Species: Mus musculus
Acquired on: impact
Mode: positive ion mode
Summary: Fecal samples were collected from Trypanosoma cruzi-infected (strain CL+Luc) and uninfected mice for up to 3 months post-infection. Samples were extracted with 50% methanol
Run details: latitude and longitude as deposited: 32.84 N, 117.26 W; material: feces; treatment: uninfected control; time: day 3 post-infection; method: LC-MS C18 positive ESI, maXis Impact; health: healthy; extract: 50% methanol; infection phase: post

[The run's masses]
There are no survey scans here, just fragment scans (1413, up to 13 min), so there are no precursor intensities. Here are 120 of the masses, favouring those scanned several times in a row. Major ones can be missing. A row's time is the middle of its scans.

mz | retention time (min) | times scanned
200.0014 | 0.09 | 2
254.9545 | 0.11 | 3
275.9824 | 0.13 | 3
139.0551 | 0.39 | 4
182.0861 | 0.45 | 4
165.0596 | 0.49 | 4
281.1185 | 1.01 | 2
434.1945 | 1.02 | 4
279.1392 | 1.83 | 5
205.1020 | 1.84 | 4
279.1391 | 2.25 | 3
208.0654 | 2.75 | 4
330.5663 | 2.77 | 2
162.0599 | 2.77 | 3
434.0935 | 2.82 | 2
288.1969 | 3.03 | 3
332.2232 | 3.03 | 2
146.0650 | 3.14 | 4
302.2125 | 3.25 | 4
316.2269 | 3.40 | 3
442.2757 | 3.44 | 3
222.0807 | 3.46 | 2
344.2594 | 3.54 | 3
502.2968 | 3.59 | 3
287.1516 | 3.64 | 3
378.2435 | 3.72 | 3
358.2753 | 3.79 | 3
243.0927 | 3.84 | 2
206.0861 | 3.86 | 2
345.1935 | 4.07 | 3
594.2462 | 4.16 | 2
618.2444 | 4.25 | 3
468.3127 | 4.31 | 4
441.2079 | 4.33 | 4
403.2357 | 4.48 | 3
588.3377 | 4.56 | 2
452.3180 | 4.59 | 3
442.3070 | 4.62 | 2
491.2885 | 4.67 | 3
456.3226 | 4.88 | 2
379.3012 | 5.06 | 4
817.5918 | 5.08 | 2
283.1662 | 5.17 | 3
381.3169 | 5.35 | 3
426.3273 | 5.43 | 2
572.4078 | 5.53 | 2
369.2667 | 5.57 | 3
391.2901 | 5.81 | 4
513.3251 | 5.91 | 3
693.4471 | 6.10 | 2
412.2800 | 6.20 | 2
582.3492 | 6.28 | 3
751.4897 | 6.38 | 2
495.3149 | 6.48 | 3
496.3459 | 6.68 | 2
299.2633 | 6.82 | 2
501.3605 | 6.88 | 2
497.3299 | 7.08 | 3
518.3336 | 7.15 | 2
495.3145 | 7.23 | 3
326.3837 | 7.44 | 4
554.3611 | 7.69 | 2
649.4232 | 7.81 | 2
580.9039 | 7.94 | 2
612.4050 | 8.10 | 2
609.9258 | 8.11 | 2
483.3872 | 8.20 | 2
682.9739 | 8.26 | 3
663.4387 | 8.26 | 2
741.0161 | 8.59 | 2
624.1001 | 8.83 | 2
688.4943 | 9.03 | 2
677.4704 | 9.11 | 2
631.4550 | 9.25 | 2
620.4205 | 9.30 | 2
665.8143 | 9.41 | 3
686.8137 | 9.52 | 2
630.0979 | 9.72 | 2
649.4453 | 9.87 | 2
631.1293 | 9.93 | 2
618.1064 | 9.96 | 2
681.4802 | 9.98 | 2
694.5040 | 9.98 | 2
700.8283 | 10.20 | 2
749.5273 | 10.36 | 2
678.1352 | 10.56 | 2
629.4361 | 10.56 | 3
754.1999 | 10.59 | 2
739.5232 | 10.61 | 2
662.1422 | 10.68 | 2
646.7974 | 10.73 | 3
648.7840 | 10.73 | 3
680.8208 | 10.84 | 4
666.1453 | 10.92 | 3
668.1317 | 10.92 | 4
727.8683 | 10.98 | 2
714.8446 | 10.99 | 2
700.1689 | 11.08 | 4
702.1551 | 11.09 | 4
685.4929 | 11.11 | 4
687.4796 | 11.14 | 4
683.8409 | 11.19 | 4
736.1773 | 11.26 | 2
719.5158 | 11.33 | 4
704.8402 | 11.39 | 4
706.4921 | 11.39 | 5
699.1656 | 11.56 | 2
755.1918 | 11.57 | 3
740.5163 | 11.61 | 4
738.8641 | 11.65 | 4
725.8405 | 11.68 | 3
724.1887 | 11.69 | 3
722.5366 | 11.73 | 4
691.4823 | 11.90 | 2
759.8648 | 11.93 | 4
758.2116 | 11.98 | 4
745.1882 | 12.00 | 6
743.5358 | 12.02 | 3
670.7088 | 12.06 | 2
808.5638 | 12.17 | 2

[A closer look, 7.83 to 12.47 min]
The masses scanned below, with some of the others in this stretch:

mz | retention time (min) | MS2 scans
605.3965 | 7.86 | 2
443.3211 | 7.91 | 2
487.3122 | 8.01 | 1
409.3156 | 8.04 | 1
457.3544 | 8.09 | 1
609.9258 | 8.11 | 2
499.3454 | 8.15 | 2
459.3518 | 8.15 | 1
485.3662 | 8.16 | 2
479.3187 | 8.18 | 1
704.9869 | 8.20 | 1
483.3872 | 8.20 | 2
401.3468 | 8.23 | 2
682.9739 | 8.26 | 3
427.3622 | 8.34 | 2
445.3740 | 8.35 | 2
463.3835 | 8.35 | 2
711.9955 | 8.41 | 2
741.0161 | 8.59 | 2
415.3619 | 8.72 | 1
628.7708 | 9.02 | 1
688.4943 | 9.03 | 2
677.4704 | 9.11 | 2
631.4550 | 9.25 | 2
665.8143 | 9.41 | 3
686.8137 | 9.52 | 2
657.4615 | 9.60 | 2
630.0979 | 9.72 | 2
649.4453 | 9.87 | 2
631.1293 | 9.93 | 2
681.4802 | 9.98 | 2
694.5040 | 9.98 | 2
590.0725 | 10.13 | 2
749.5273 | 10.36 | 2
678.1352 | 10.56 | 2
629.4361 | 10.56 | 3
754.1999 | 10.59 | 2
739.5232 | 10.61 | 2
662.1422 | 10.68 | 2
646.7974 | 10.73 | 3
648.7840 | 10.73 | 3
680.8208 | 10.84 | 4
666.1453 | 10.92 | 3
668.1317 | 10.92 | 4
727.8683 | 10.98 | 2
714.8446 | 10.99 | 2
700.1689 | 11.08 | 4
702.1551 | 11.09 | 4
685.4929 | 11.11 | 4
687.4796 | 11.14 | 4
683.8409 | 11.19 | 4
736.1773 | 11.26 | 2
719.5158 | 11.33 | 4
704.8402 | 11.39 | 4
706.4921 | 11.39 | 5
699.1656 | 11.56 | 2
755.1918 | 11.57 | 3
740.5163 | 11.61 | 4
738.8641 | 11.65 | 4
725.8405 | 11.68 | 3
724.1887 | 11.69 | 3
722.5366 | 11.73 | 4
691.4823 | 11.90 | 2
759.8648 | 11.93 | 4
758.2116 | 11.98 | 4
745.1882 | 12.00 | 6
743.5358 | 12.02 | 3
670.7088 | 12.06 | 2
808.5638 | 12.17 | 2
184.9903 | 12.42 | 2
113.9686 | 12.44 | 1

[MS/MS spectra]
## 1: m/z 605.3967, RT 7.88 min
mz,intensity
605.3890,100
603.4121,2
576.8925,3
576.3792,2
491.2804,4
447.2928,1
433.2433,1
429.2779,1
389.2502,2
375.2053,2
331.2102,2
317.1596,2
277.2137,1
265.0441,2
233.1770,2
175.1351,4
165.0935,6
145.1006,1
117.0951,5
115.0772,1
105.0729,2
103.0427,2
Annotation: Not annotated.

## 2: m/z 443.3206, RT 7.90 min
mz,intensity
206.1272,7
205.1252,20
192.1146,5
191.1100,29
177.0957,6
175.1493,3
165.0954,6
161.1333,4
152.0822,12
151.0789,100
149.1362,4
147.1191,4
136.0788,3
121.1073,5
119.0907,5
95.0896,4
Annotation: Ion formula probably C28H43O4+. A better scan would help confirm this. Some main peaks are unassigned, so the spectrum may be mixed.

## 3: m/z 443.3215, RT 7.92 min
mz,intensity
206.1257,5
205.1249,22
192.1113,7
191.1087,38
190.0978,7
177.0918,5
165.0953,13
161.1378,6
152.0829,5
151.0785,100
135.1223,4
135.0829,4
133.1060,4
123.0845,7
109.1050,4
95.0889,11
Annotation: Ion formula probably C28H43O4+. A better scan would help confirm this. Some main peaks are unassigned, so the spectrum may be mixed.

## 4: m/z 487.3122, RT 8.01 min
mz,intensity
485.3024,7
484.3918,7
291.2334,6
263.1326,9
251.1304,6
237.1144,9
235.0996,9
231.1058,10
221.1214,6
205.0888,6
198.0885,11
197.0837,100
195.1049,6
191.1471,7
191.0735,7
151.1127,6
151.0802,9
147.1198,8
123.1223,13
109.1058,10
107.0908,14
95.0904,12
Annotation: Ion formula probably C29H43O6+. A better scan would help confirm this.
Peak formulas, by exact mass:
- 151.1127 = C10H15O+
- 197.0837 = C10H13O4+
- 205.0888 = C12H13O3+
- 235.0996 = C13H15O4+
- 237.1144 = C13H17O4+
- 251.1304 = C14H19O4+
- 291.2334 = C19H31O2+

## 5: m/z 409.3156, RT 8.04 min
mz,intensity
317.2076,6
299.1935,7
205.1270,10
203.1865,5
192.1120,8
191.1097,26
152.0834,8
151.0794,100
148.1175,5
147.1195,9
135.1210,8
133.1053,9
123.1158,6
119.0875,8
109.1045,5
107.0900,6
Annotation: Ranked ion formulas (unconfirmed): C25H45O2S+ 0.51. Top candidate: [M+H]+ of C25H44O2S. Assuming C25H45O2S+: fragment formulas: 205.1270 C10H21O2S+, 191.1097 C9H19O2S+, 151.0794 C6H15O2S+, 133.1053 C7H17S+, 119.0875 C9H11+.

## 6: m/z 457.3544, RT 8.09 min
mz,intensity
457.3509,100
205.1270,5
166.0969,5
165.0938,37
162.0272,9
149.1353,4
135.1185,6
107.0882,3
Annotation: Ion formula probably C26H49O6+. A better scan would help confirm this.

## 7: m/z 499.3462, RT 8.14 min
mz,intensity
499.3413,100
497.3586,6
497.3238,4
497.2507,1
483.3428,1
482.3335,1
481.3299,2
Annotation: Ion formula probably C29H48NaO5+. A better scan would help confirm this.

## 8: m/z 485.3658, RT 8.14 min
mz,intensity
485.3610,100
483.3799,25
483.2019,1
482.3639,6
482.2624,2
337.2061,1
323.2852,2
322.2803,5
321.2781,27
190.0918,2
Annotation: Ion formula probably C29H50NaO4+. Another ion of the same compound would help confirm this.

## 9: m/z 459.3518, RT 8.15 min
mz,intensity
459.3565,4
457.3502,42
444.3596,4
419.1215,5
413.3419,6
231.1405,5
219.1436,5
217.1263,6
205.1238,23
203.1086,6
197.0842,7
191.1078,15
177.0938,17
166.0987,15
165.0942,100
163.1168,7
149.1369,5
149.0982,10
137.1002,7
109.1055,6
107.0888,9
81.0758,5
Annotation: The ion is C29H47O4+. A better scan would help confirm this. Some main peaks are unassigned, so the spectrum may be mixed.

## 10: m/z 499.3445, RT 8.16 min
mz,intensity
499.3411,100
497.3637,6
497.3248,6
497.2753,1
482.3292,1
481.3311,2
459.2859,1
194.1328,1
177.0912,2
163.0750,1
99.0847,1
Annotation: C29H48NaO5+; most likely C29H48O5 as [M+Na]+. No structure assigned.

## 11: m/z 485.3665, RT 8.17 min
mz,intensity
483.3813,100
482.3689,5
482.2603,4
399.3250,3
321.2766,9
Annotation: Ion formula probably C29H50NaO4+. Another ion of the same compound would help confirm this. Some main peaks are unassigned, so the spectrum may be mixed.

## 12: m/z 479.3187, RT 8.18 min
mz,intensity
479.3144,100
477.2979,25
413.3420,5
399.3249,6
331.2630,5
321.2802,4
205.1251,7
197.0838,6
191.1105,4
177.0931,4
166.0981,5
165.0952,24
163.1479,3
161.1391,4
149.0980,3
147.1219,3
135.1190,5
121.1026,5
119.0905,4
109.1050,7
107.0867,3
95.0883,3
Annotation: Not annotated.

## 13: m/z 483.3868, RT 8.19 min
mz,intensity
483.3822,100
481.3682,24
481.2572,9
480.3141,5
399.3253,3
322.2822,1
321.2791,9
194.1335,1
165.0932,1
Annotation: Ion formula probably C30H52NaO3+. A better scan would help confirm this.

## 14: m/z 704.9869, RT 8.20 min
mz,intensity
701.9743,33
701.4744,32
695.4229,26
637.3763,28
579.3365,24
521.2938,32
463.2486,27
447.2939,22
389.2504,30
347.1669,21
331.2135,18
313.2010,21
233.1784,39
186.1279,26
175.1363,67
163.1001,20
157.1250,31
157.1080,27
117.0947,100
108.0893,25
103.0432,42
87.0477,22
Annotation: Ranked ion formulas (unconfirmed): C19H22BrF3KN4O14+ 1.00. Top candidate: [M+K]+ of C19H22BrF3N4O14. Assuming C19H22BrF3KN4O14+: fragment formulas: 186.1279 C13H16N+, 157.1080 C6H13N4O+.

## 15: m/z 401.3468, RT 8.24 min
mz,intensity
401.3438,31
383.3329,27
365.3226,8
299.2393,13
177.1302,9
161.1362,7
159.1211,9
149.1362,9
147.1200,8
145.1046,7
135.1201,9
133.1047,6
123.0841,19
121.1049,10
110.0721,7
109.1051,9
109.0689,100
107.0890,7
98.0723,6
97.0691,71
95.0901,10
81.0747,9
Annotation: C27H45O2+; most likely C27H44O2 as [M+H]+. No structure assigned. Some main peaks are unassigned, so the spectrum may be mixed.

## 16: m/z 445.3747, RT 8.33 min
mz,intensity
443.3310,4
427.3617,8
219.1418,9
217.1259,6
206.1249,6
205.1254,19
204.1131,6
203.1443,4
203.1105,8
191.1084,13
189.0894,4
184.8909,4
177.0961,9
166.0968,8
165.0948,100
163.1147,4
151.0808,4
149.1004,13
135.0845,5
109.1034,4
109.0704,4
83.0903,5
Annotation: Ranked ion formulas (unconfirmed): C26H53O3S+ 0.23.

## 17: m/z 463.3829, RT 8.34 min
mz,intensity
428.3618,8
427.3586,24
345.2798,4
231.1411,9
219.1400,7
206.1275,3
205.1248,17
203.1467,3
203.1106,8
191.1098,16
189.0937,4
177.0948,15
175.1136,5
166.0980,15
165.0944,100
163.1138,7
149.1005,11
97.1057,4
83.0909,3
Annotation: Ion formula probably C29H51O4+. Another ion of the same compound would help confirm this. Some main peaks are unassigned, so the spectrum may be mixed.

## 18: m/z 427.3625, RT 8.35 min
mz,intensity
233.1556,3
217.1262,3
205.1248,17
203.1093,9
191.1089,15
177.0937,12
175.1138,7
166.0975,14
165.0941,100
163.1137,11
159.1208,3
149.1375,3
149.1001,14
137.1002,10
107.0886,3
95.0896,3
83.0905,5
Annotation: Ion formula probably C29H47O2+. A better scan would help confirm this. Some main peaks are unassigned, so the spectrum may be mixed.

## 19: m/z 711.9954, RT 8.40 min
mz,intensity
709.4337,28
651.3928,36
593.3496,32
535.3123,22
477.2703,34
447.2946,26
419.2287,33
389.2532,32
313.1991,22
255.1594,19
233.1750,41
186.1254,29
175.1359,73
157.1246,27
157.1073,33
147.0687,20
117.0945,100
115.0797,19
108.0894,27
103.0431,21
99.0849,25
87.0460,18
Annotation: Unassigned.

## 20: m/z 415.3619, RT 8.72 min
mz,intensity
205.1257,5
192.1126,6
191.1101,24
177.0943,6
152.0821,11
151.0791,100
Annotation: Ranked ion formulas (unconfirmed): C25H51O2S+ 0.10.

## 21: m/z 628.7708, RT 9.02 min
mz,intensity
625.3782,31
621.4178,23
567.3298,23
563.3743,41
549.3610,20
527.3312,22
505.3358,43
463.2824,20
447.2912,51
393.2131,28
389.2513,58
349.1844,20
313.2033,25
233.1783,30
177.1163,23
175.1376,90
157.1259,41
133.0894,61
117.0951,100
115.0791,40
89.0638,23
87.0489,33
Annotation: Reads as siloxane background ion. A better scan would help confirm this.

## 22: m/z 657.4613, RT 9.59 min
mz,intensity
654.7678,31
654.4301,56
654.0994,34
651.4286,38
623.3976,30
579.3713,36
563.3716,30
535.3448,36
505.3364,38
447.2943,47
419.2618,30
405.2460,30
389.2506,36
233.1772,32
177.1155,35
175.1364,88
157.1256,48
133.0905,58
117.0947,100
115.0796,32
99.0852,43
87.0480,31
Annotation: Ion formula probably C34H66NaO10+. This spectrum alone may not be enough to confirm it. Some main peaks are unassigned, so the spectrum may be mixed.

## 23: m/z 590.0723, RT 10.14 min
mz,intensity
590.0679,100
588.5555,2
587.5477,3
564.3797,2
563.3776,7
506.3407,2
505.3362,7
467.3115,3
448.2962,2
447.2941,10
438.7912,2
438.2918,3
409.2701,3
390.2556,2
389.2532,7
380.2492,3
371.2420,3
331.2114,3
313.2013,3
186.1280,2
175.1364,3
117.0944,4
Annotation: Reads as inorganic or metal-containing ion. A better scan would help confirm this.

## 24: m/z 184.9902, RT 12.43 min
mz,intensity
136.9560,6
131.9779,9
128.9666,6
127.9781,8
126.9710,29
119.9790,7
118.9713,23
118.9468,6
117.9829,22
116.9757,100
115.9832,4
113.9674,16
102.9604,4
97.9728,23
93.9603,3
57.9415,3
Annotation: Reads as inorganic or metal-containing ion.

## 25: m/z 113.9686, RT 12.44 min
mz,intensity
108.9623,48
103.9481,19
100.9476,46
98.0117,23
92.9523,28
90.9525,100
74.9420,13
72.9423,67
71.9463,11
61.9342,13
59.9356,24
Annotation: Reads as inorganic or metal-containing ion.

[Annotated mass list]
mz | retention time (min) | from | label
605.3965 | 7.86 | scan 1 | unlabelled
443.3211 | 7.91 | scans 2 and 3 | tentatively C28H43O4+ (the spectrum may be mixed)
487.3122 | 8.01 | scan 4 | tentatively C29H43O6+
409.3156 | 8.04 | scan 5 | unlabelled
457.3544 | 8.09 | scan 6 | tentatively C26H49O6+
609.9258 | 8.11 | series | probably an ethoxylated polymer, in a series with steps of C2H4O
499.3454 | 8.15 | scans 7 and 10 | probably C29H48O5 [M+Na]+
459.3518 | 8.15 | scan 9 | probably C29H47O4+ (the spectrum may be mixed)
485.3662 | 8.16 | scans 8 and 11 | tentatively C29H50NaO4+
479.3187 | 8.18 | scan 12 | unlabelled
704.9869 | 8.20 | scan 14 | unlabelled
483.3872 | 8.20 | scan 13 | tentatively C30H52NaO3+
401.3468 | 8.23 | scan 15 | probably C27H44O2 [M+H]+ (the spectrum may be mixed)
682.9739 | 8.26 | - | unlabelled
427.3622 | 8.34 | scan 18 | tentatively C29H47O2+ (the spectrum may be mixed)
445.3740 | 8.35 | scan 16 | unlabelled
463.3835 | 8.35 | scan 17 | tentatively C29H51O4+ (the spectrum may be mixed)
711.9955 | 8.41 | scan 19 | unlabelled
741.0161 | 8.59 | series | probably an ethoxylated polymer, in a series with steps of C2H4O
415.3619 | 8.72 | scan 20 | unlabelled
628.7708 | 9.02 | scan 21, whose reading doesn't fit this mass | probably an ethoxylated polymer, in a series with steps of C2H4O
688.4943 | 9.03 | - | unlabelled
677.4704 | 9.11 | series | probably an ethoxylated polymer, in a series with steps of C2H4O
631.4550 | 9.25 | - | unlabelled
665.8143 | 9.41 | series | probably an ethoxylated polymer, in a series with steps of C2H4O
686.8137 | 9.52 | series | probably an ethoxylated polymer, in a series with steps of C2H4O
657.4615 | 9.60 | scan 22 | tentatively C34H66NaO10+ (the spectrum may be mixed), in a PEG-type series, so probably a contaminant
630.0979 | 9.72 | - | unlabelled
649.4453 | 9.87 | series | probably an ethoxylated polymer, in a series with steps of C2H4O
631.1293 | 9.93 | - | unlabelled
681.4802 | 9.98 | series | probably an ethoxylated polymer, in a series with steps of C2H4O
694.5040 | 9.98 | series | probably an ethoxylated polymer, in a series with steps of C2H4O
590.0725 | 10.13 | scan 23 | probably an inorganic or metal-containing ion
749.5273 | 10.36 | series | probably an ethoxylated polymer, in a series with steps of C2H4O
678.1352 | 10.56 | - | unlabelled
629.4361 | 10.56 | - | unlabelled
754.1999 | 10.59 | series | probably an ethoxylated polymer, in a series with steps of C2H4O
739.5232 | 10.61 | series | probably an ethoxylated polymer, in a series with steps of C2H4O
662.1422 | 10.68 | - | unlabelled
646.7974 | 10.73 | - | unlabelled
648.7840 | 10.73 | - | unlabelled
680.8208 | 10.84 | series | probably an ethoxylated polymer, in a series with steps of C2H4O
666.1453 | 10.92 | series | probably an ethoxylated polymer, in a series with steps of C2H4O
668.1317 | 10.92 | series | probably an ethoxylated polymer, in a series with steps of C2H4O
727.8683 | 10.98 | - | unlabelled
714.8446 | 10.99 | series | probably an ethoxylated polymer, in a series with steps of C2H4O
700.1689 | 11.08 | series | probably an ethoxylated polymer, in a series with steps of C2H4O
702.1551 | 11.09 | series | probably an ethoxylated polymer, in a series with steps of C2H4O
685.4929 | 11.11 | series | probably an ethoxylated polymer, in a series with steps of C2H4O
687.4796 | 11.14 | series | probably an ethoxylated polymer, in a series with steps of C2H4O
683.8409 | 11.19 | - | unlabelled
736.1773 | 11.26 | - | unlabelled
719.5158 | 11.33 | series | probably an ethoxylated polymer, in a series with steps of C2H4O
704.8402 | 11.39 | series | probably an ethoxylated polymer, in a series with steps of C2H4O
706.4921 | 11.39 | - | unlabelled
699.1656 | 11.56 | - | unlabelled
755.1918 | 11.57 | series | probably an ethoxylated polymer, in a series with steps of C2H4O
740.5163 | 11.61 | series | probably an ethoxylated polymer, in a series with steps of C2H4O
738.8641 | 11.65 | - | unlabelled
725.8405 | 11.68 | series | probably an ethoxylated polymer, in a series with steps of C2H4O
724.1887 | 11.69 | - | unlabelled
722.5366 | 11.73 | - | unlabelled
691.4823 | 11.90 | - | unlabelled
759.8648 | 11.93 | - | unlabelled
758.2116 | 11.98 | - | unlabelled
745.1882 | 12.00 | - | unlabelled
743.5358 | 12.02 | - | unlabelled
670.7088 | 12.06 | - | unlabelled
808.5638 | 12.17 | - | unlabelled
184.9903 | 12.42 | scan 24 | probably an inorganic or metal-containing ion
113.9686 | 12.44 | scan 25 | probably an inorganic or metal-containing ion